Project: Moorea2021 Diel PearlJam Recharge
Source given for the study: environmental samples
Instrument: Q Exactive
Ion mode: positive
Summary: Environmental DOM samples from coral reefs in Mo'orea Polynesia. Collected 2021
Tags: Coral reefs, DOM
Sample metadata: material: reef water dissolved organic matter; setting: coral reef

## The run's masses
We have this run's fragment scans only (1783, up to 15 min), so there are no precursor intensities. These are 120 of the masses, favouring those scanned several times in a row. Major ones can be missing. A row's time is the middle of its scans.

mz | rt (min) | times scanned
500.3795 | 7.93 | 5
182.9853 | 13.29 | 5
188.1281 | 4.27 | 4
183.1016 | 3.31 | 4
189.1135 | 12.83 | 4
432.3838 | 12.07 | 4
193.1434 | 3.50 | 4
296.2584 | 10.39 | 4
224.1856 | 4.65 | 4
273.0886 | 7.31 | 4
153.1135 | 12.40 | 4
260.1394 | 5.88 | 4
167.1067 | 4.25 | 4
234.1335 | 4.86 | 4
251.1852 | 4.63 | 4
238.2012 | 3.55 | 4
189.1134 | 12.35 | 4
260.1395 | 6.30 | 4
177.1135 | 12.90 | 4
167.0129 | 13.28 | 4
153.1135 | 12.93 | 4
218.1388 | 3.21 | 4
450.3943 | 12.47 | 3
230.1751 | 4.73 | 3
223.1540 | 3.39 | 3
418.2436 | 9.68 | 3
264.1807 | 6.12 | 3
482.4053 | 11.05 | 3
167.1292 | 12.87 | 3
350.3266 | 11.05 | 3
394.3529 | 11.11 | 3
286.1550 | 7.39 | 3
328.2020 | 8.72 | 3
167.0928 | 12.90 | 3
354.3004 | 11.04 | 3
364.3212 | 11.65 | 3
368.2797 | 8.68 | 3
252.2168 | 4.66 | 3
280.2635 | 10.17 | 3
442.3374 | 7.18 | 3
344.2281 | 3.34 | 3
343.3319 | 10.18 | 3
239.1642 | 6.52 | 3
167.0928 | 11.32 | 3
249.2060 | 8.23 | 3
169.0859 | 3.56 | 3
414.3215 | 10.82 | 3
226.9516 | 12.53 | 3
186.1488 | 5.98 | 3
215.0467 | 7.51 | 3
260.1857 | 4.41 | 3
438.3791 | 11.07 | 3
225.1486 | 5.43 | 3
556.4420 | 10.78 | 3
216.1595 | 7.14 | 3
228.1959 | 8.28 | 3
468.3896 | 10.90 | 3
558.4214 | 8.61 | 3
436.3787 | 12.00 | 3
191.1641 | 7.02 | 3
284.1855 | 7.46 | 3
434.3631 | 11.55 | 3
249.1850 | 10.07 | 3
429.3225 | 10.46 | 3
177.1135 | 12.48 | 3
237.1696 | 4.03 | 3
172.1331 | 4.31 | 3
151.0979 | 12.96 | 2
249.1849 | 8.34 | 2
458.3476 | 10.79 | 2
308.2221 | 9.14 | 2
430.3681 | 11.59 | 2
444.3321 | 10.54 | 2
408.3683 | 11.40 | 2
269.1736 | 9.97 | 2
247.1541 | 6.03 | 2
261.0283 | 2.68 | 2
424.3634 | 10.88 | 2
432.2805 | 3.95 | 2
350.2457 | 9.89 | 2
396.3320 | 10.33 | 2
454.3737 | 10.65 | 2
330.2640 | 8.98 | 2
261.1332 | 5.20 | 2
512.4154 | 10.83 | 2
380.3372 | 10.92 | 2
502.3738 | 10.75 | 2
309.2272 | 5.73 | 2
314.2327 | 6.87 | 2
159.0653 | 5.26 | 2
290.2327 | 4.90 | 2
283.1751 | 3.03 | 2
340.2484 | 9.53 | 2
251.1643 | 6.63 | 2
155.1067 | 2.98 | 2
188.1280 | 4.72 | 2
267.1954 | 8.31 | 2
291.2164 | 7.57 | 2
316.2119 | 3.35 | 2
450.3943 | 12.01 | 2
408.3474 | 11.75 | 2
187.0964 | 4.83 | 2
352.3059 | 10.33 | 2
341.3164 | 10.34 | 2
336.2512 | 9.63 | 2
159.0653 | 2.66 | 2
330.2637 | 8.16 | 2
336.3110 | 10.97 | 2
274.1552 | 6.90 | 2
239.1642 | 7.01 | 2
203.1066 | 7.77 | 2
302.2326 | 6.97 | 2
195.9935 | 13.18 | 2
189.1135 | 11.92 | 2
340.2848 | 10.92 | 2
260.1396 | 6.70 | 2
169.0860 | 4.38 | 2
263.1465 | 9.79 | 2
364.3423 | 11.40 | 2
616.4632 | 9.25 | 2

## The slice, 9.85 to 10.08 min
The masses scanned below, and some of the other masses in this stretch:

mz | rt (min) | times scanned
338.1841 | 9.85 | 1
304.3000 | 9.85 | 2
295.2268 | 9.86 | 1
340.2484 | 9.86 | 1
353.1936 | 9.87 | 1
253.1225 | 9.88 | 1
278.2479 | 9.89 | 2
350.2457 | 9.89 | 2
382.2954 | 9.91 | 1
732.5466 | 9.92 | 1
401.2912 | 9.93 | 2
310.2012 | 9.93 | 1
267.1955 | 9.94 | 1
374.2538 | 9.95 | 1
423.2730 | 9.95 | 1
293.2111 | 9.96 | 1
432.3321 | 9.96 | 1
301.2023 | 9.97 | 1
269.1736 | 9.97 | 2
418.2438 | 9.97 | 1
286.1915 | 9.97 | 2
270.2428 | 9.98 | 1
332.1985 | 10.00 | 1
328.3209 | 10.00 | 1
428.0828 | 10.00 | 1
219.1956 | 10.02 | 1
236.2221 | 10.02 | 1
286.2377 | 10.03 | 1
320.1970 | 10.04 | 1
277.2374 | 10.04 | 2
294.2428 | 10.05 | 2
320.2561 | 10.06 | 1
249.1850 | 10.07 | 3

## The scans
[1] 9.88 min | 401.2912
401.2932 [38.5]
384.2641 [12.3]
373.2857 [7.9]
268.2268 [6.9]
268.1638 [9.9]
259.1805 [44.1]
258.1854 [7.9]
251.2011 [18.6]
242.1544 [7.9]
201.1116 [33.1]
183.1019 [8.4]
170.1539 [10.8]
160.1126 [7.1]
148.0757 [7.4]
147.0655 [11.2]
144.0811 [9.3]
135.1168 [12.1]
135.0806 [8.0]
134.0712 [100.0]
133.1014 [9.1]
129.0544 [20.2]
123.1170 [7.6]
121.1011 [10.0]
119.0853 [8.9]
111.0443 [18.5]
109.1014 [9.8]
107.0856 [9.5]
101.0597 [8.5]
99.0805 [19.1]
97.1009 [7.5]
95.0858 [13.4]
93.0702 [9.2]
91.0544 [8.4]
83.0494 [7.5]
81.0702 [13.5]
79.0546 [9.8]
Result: Best ion formula, uncertain: C23H37N4O2+. Estimated probability 0.58.
Fragment ions:
m/z 401.2932 precursor
m/z 384.2641 C23H34N3O2+ (NH3 lost)
m/z 268.2268 C16H30NO2+ (C7H7N3 lost)
m/z 259.1805 C16H23N2O+ (C7H14N2O lost)
m/z 258.1854 C17H24NO+ (C6H13N3O lost)
m/z 251.2011 C16H27O2+ (C7H10N4 lost)
m/z 242.1544 C16H20NO+ (C7H17N3O lost)
m/z 170.1539 C10H20NO+
m/z 160.1126 C11H14N+
m/z 148.0757 C9H10NO+
m/z 144.0811 C10H10N+
m/z 135.1168 C10H15+
m/z 135.0806 C9H11O+
m/z 134.0712 C7H8N3+
m/z 133.1014 C10H13+
m/z 123.1170 C9H15+
m/z 121.1011 C9H13+
m/z 119.0853 C9H11+
m/z 111.0443 C6H7O2+
m/z 109.1014 C8H13+
m/z 107.0856 C8H11+
m/z 101.0597 C5H9O2+
m/z 99.0805 C6H11O+
m/z 97.1009 C7H13+
m/z 95.0858 C7H11+
m/z 93.0702 C7H9+
m/z 91.0544 C7H7+
m/z 83.0494 C5H7O+
m/z 81.0702 C6H9+
m/z 79.0546 C6H7+

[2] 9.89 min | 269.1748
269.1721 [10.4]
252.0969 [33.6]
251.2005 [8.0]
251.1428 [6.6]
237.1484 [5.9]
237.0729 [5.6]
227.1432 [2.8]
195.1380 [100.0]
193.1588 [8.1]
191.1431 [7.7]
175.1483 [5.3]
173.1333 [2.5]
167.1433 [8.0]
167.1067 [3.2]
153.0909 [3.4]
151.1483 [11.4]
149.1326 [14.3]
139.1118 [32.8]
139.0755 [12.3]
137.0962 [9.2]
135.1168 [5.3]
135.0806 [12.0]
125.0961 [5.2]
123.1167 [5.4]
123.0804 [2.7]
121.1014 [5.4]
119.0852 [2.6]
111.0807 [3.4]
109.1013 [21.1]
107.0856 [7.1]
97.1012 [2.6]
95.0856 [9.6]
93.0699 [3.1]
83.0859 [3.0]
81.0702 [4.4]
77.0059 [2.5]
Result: Ion C15H25O4+, likely [M+H]+ of C15H24O4; structure open. Estimated probability 0.89.
Fragment ions:
m/z 269.1721 precursor
m/z 237.1484 C14H21O3+ (CH4O lost)
m/z 195.1380 C12H19O2+ (C3H6O2 lost)
m/z 193.1588 C13H21O+ (C2H4O3 lost)
m/z 191.1431 C13H19O+ (C2H6O3 lost)
m/z 175.1483 C13H19+ (C2H6O4 lost)
m/z 167.1433 C11H19O+ (C4H6O3 lost)
m/z 151.1483 C11H19+ (C4H6O4 lost)
m/z 149.1326 C11H17+ (C4H8O4 lost)
m/z 139.1118 C9H15O+ (C6H10O3 lost)
m/z 139.0755 C8H11O2+ (C7H14O2 lost)
m/z 137.0962 C9H13O+ (C6H12O3 lost)
m/z 135.1168 C10H15+ (C5H10O4 lost)
m/z 135.0806 C9H11O+ (C6H14O3 lost)
m/z 125.0961 C8H13O+ (C7H12O3 lost)
m/z 123.1167 C9H15+ (C6H10O4 lost)
m/z 121.1014 C9H13+ (C6H12O4 lost)
m/z 109.1013 C8H13+ (C7H12O4 lost)
m/z 107.0856 C8H11+ (C7H14O4 lost)
m/z 95.0856 C7H11+ (C8H14O4 lost)
m/z 81.0702 C6H9+ (C9H16O4 lost)

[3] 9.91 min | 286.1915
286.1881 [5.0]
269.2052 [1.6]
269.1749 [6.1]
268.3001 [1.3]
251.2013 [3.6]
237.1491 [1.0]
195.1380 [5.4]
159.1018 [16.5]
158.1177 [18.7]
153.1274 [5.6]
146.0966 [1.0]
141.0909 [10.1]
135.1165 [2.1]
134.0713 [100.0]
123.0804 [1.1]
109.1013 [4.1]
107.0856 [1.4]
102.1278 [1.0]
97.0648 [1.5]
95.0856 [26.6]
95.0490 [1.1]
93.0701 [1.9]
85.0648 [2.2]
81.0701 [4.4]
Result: Ion C17H24N3O+, likely [M+H]+ of C17H23N3O; structure open. Estimated probability 0.85.
Fragment ions:
m/z 153.1274 C10H17O+ (C7H7N3 lost)
m/z 134.0713 C7H8N3+ (C10H16O lost)
m/z 109.1013 C8H13+ (C9H11N3O lost)
m/z 95.0856 C7H11+ (C10H13N3O lost)
m/z 81.0701 C6H9+

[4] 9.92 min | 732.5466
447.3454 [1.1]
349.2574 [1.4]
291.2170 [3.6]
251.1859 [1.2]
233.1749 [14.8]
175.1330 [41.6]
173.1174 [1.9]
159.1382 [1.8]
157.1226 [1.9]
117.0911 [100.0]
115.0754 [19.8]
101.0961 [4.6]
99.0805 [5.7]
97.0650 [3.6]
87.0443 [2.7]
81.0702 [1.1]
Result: [M+NH4]+ of C36H74O13, probably PPG (12), CC(O)COC(C)COC(C)COC(C)COC(C)COC(C)COC(C)COC(C)COC(C)COC(C)COC(C)COC(C)CO. Estimated probability 0.89.
Fragment ions:
m/z 233.1749 C12H25O4+
m/z 175.1330 C9H19O3+
m/z 117.0911 C6H13O2+
m/z 115.0754 C6H11O2+
m/z 101.0961 C6H13O+
m/z 99.0805 C6H11O+
Ranked candidates for C36H74O13 [M+NH4]+:
PPG (12), CC(O)COC(C)COC(C)COC(C)COC(C)COC(C)COC(C)COC(C)COC(C)COC(C)COC(C)COC(C)CO (89%)
not listed (11%)

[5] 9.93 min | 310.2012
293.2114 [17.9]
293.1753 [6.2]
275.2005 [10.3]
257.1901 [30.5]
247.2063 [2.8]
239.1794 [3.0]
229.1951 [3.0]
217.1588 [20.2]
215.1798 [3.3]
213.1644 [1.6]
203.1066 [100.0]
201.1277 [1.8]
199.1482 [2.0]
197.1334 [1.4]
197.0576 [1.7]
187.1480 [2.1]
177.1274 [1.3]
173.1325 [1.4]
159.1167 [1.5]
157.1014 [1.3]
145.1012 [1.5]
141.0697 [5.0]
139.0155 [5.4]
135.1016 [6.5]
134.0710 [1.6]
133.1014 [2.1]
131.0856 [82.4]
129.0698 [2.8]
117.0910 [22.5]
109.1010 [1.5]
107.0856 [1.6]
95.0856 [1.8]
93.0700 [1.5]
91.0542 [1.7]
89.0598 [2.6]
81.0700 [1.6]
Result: Ion C17H28NO4+, likely [M+NH4]+ of C17H24O4; structure open. Some main peaks are unassigned, so the spectrum may be mixed.

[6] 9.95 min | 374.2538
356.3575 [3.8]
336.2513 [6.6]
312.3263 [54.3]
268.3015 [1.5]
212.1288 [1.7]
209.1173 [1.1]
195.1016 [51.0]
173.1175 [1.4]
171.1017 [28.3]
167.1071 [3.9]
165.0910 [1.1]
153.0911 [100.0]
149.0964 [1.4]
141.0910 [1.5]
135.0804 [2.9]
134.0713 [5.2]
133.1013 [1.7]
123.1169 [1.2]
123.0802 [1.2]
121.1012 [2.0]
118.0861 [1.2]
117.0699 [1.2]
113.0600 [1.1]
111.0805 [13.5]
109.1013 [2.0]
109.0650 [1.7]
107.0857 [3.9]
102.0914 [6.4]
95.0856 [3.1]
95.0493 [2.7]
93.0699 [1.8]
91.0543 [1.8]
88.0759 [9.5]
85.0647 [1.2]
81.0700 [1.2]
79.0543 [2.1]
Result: Ion C19H36NO6+, likely [M+NH4]+ of C19H32O6; structure open. Estimated probability 0.87.
Fragment ions:
m/z 195.1016 C11H15O3+
m/z 171.1017 C9H15O3+
m/z 153.0911 C9H13O2+
m/z 111.0805 C7H11O+

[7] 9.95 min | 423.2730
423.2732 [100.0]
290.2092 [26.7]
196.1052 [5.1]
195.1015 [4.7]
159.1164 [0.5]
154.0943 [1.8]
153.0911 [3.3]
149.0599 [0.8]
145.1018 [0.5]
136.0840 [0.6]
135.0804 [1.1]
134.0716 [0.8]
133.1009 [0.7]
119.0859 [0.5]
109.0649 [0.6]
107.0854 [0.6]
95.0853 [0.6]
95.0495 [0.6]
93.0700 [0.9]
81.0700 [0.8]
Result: Best ion formula, uncertain: C23H36N4NaO2+. Another ion of the same compound would help confirm this. Estimated probability 0.87.
Fragment ions:
m/z 423.2732 precursor
m/z 290.2092 C16H29NNaO2+ (C7H7N3 lost)
m/z 196.1052 C7H15N3NaO2+
m/z 195.1015 C12H14NNa+•
m/z 154.0943 C5H13N3NaO+
m/z 153.0911 C9H13O2+
m/z 135.0804 C9H11O+

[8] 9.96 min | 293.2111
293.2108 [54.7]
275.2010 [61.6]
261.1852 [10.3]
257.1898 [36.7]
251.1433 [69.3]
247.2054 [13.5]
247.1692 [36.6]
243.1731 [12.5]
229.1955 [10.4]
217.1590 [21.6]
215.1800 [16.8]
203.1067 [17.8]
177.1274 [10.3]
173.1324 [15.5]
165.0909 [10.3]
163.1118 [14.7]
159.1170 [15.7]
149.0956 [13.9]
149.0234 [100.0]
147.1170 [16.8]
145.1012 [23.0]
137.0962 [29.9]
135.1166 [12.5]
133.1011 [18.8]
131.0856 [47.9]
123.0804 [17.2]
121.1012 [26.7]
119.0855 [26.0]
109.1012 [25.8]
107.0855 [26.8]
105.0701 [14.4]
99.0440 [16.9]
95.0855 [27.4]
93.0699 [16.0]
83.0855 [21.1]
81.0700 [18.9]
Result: Ion C18H29O3+, likely [M+H]+ of C18H28O3; structure open. Estimated probability 0.86.
Fragment ions:
m/z 293.2108 precursor
m/z 275.2010 C18H27O2+ (H2O lost)
m/z 261.1852 C17H25O2+ (CH4O lost)
m/z 257.1898 C18H25O+ (2 H2O lost)
m/z 247.2054 C17H27O+ (CH2O2 lost)
m/z 247.1692 C16H23O2+ (C2H6O lost)
m/z 229.1955 C17H25+ (CH2O2 + H2O lost)
m/z 217.1590 C15H21O+ (C3H8O2 lost)
m/z 215.1800 C16H23+ (C2H6O3 lost)
m/z 177.1274 C12H17O+ (C6H12O2 lost)
m/z 173.1324 C13H17+ (C5H12O3 lost)
m/z 165.0909 C10H13O2+ (C8H16O lost)
m/z 163.1118 C11H15O+ (C7H14O2 lost)
m/z 159.1170 C12H15+ (C6H14O3 lost)
m/z 149.0956 C10H13O+ (C8H16O2 lost)
m/z 147.1170 C11H15+ (C7H14O3 lost)
m/z 145.1012 C11H13+ (C7H16O3 lost)
m/z 137.0962 C9H13O+ (C9H16O2 lost)
m/z 135.1166 C10H15+ (C8H14O3 lost)
m/z 133.1011 C10H13+ (C8H16O3 lost)
m/z 131.0856 C10H11+ (C8H18O3 lost)
m/z 123.0804 C8H11O+ (C10H18O2 lost)
m/z 121.1012 C9H13+ (C9H16O3 lost)
m/z 119.0855 C9H11+ (C9H18O3 lost)
m/z 109.1012 C8H13+ (C10H16O3 lost)
m/z 107.0855 C8H11+ (C10H18O3 lost)
m/z 105.0701 C8H9+ (C10H20O3 lost)
m/z 99.0440 C5H7O2+ (C13H22O lost)
m/z 95.0855 C7H11+ (C11H18O3 lost)
m/z 93.0699 C7H9+
m/z 83.0855 C6H11+
m/z 81.0700 C6H9+

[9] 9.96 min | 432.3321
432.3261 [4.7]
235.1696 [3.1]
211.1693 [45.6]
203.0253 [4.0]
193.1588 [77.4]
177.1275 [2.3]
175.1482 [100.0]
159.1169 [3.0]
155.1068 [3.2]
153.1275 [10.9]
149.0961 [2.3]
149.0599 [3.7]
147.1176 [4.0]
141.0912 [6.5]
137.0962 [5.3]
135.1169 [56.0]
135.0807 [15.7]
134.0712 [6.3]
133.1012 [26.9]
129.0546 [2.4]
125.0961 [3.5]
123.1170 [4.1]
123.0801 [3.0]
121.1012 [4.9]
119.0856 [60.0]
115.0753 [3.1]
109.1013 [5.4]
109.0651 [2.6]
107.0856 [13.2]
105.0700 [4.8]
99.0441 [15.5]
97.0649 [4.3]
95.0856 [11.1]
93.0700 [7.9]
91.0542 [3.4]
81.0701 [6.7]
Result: Formula candidates: C23H46NO6+, score 0.85. If C23H46NO6+: assigned ions: 211.1693 C13H23O2+, 193.1588 C13H21O+, 175.1482 C13H19+, 153.1275 C10H17O+, 147.1176 C11H15+, 141.0912 C8H13O2+, 137.0962 C9H13O+, 135.1169 C10H15+, 135.0807 C9H11O+, 133.1012 C10H13+, 123.1170 C9H15+, 121.1012 C9H13+, 119.0856 C9H11+, 109.1013 C8H13+, 107.0856 C8H11+, 105.0700 C8H9+, 99.0441 C5H7O2+, 97.0649 C6H9O+, 95.0856 C7H11+, 93.0700 C7H9+, 81.0701 C6H9+. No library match.

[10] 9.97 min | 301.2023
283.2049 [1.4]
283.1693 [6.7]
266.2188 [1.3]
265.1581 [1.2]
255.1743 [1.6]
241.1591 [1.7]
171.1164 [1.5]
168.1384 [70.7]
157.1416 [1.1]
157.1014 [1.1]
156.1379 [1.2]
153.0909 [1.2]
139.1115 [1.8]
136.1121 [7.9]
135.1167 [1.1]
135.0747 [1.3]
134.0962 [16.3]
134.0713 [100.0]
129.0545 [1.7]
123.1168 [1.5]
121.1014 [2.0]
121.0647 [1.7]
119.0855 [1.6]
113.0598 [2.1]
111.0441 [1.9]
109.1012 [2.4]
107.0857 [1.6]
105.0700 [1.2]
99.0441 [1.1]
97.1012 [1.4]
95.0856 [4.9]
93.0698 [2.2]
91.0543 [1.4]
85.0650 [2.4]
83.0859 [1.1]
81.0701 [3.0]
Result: Best ion formula, uncertain: C17H25N4O+. Estimated probability 0.58.
Fragment ions:
m/z 168.1384 C10H18NO+ (C7H7N3 lost)
m/z 136.1121 C9H14N+ (C8H11N3O lost)
m/z 134.0962 C9H12N+ (C8H13N3O lost)
m/z 134.0713 C7H8N3+ (C10H17NO lost)
m/z 95.0856 C7H11+
Ranked candidates for C17H24N4O [M+H]+:
CNC(C)C1CCC(C(=O)Nc2ccnc3[nH]ccc23)CC1 (in silico) (11%)
not listed (89%)

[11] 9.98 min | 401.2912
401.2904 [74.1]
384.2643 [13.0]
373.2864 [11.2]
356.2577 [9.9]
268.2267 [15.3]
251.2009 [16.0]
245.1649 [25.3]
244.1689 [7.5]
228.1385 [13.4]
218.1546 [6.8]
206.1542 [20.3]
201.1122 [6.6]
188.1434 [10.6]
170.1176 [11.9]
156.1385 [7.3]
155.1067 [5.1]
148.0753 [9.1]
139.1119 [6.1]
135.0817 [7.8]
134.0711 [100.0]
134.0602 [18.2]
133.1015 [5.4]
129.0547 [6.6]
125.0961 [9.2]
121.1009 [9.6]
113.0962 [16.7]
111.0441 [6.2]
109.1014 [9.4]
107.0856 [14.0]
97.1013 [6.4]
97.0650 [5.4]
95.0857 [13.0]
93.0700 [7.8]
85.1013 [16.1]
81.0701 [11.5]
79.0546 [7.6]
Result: Best ion formula, uncertain: C23H37N4O2+. Estimated probability 0.90.
Fragment ions:
m/z 401.2904 precursor
m/z 384.2643 C23H34N3O2+ (NH3 lost)
m/z 268.2267 C16H30NO2+ (C7H7N3 lost)
m/z 251.2009 C16H27O2+ (C7H10N4 lost)
m/z 245.1649 C15H21N2O+ (C8H16N2O lost)
m/z 244.1689 C16H22NO+ (C7H15N3O lost)
m/z 228.1385 C15H18NO+ (C8H19N3O lost)
m/z 218.1546 C14H20NO+ (C9H17N3O lost)
m/z 206.1542 C13H20NO+ (C10H17N3O lost)
m/z 188.1434 C13H18N+
m/z 170.1176 C9H16NO2+
m/z 156.1385 C9H18NO+
m/z 155.1067 C9H15O2+
m/z 148.0753 C9H10NO+
m/z 139.1119 C9H15O+
m/z 134.0711 C7H8N3+
m/z 134.0602 C8H8NO+
m/z 133.1015 C10H13+
m/z 125.0961 C8H13O+
m/z 121.1009 C9H13+
m/z 113.0962 C7H13O+
m/z 111.0441 C6H7O2+
m/z 109.1014 C8H13+
m/z 107.0856 C8H11+
m/z 97.1013 C7H13+
m/z 97.0650 C6H9O+
m/z 95.0857 C7H11+
m/z 93.0700 C7H9+
m/z 85.1013 C6H13+
m/z 81.0701 C6H9+
m/z 79.0546 C6H7+

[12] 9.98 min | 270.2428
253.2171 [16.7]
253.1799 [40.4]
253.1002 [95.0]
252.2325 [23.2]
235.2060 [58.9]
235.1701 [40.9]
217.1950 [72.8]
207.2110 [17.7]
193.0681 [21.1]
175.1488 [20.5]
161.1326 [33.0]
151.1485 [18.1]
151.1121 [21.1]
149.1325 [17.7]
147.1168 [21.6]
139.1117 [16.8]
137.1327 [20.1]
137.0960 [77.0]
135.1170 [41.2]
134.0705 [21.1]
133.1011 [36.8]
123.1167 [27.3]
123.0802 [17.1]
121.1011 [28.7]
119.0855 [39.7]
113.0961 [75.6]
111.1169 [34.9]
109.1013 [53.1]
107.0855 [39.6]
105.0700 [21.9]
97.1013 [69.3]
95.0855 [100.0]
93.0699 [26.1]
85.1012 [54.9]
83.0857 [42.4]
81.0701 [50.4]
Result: The ion is C16H32NO2+. Estimated probability 0.99.
Fragment ions:
m/z 253.2171 C16H29O2+ (NH3 lost)
m/z 252.2325 C16H30NO+ (H2O lost)
m/z 235.2060 C16H27O+ (H2O + NH3 lost)
m/z 217.1950 C16H25+ (2 H2O + NH3 lost)
m/z 207.2110 C15H27+ (CH5NO2 lost)
m/z 175.1488 C13H19+
m/z 151.1485 C11H19+ (C5H13NO2 lost)
m/z 147.1168 C11H15+
m/z 139.1117 C9H15O+ (C7H17NO lost)
m/z 137.1327 C10H17+ (C6H15NO2 lost)
m/z 137.0960 C9H13O+
m/z 135.1170 C10H15+
m/z 133.1011 C10H13+
m/z 123.1167 C9H15+ (C7H17NO2 lost)
m/z 123.0802 C8H11O+
m/z 121.1011 C9H13+
m/z 119.0855 C9H11+
m/z 113.0961 C7H13O+ (C9H19NO lost)
m/z 111.1169 C8H15+ (C8H17NO2 lost)
m/z 109.1013 C8H13+ (C8H19NO2 lost)
m/z 107.0855 C8H11+
m/z 105.0700 C8H9+
m/z 97.1013 C7H13+ (C9H19NO2 lost)
m/z 95.0855 C7H11+ (C9H21NO2 lost)
m/z 93.0699 C7H9+
m/z 85.1012 C6H13+ (C10H19NO2 lost)
m/z 83.0857 C6H11+ (C10H21NO2 lost)
m/z 81.0701 C6H9+ (C10H23NO2 lost)

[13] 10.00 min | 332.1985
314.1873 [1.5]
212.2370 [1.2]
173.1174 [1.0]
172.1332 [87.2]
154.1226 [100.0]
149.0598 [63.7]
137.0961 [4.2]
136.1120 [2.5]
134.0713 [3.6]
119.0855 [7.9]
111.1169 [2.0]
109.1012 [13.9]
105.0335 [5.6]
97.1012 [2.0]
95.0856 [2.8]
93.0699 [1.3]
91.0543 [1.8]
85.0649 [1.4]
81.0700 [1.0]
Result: The ion is C18H31KNO2+. Another ion of the same compound would help confirm this. Estimated probability 0.92.
Fragment ions:
m/z 172.1332 C9H18NO2+ (C9H13K lost)
m/z 154.1226 C9H16NO+ (C9H15KO lost)
m/z 149.0598 C9H9O2+
m/z 137.0961 C9H13O+ (C9H18KNO lost)
m/z 119.0855 C9H11+
m/z 109.1012 C8H13+
m/z 105.0335 C7H5O+

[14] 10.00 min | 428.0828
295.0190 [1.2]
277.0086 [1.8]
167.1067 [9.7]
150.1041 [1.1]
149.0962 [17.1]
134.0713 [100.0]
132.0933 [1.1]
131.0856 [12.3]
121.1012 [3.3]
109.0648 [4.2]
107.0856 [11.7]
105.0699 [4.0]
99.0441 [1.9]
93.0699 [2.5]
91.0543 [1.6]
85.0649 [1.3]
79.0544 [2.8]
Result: Formula candidates: C21H19ClN3O3S+, score 0.68. Top candidate: [M+H]+ of C21H18ClN3O3S. If C21H19ClN3O3S+: fragment formulas: 149.0962 C10H13O+, 134.0713 C7H8N3+, 131.0856 C10H11+, 109.0648 C7H9O+, 107.0856 C8H11+. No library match.

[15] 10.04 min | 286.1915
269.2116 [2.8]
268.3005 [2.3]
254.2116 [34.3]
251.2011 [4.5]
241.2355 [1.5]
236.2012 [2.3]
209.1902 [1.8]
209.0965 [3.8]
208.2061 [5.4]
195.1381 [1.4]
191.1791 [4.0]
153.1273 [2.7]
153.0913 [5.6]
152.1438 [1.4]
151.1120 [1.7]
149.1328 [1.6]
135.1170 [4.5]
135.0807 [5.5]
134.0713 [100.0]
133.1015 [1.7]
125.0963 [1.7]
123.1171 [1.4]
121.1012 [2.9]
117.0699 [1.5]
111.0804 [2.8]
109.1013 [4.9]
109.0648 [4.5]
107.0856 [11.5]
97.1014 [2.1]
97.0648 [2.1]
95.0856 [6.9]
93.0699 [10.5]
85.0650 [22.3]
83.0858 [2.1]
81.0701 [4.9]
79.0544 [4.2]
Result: Ion C17H24N3O+, likely [M+H]+ of C17H23N3O; structure open. Estimated probability 0.82.
Fragment ions:
m/z 191.1791 C14H23+ (C3HN3O lost)
m/z 135.1170 C10H15+ (C7H9N3O lost)
m/z 135.0807 C9H11O+ (C8H13N3 lost)
m/z 134.0713 C7H8N3+ (C10H16O lost)
m/z 109.1013 C8H13+ (C9H11N3O lost)
m/z 109.0648 C7H9O+ (C10H15N3 lost)
m/z 107.0856 C8H11+ (C9H13N3O lost)
m/z 95.0856 C7H11+ (C10H13N3O lost)
m/z 93.0699 C7H9+ (C10H15N3O lost)
m/z 85.0650 C5H9O+
m/z 81.0701 C6H9+
m/z 79.0544 C6H7+

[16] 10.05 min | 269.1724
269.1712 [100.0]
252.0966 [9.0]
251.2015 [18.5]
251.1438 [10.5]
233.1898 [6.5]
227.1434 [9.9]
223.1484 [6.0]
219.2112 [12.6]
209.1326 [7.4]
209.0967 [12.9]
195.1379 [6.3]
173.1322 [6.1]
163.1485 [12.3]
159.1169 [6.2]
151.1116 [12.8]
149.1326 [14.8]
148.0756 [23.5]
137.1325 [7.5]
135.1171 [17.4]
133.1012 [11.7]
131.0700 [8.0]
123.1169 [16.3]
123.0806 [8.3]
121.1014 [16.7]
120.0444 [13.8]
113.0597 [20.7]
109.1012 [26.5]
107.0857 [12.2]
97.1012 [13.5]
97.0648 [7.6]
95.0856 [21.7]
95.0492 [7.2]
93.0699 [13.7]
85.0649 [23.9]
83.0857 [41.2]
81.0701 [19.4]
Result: Best ion formula, uncertain: C13H26NaO4+. Estimated probability 0.88.
Fragment ions:
m/z 269.1712 precursor
m/z 195.1379 C12H19O2+
m/z 173.1322 C13H17+
m/z 163.1485 C12H19+
m/z 159.1169 C12H15+
m/z 151.1116 C10H15O+
m/z 149.1326 C11H17+
m/z 137.1325 C10H17+
m/z 135.1171 C10H15+
m/z 133.1012 C10H13+
m/z 131.0700 C6H11O3+ (C7H15NaO lost)
m/z 123.1169 C9H15+
m/z 123.0806 C8H11O+
m/z 121.1014 C9H13+
m/z 113.0597 C6H9O2+
m/z 109.1012 C8H13+
m/z 107.0857 C8H11+
m/z 97.1012 C7H13+ (C6H13NaO4 lost)
m/z 97.0648 C6H9O+
m/z 95.0856 C7H11+
m/z 95.0492 C6H7O+
m/z 93.0699 C7H9+
m/z 85.0649 C5H9O+ (C8H17NaO3 lost)
m/z 83.0857 C6H11+ (C7H15NaO4 lost)
m/z 81.0701 C6H9+

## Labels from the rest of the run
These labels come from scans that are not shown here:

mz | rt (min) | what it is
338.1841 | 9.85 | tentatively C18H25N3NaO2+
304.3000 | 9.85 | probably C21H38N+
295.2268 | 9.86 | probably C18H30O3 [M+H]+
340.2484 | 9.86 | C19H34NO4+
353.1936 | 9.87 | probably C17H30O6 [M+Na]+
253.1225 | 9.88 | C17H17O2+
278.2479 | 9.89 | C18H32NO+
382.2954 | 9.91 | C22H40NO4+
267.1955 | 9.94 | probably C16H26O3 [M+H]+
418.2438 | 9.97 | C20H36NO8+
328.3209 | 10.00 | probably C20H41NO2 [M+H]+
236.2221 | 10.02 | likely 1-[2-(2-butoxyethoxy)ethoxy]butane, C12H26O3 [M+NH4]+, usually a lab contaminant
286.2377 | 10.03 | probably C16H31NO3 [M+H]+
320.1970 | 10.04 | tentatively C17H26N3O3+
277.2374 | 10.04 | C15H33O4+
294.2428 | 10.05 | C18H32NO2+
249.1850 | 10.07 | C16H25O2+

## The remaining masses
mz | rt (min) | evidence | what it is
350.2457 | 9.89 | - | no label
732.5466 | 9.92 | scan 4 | likely PPG (12), C36H74O13 [M+NH4]+, usually a lab contaminant
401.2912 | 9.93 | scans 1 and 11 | tentatively C23H37N4O2+
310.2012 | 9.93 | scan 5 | probably C17H24O4 [M+NH4]+ (the spectrum may be mixed)
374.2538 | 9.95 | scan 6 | probably C19H32O6 [M+NH4]+
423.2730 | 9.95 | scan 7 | tentatively C23H36N4NaO2+
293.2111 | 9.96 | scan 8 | probably C18H28O3 [M+H]+
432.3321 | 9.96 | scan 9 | no label
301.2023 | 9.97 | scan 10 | tentatively C17H25N4O+
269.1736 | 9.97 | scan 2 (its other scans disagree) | probably C15H24O4 [M+H]+
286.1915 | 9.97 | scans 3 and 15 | probably C17H23N3O [M+H]+
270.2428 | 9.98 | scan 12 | C16H32NO2+
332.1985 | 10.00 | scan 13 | probably C18H31KNO2+
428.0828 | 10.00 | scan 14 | no label
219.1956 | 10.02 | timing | probably [M+H]+ of the molecule that gives 236.2221 (likely 1-[2-(2-butoxyethoxy)ethoxy]butane), usually a lab contaminant
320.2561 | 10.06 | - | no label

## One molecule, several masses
- At 10.02 min, 2 masses probably come from one molecule, likely 1-[2-(2-butoxyethoxy)ethoxy]butane (C12H26O3), usually a lab contaminant: 236.2221 [M+NH4]+ and 219.1956 [M+H]+.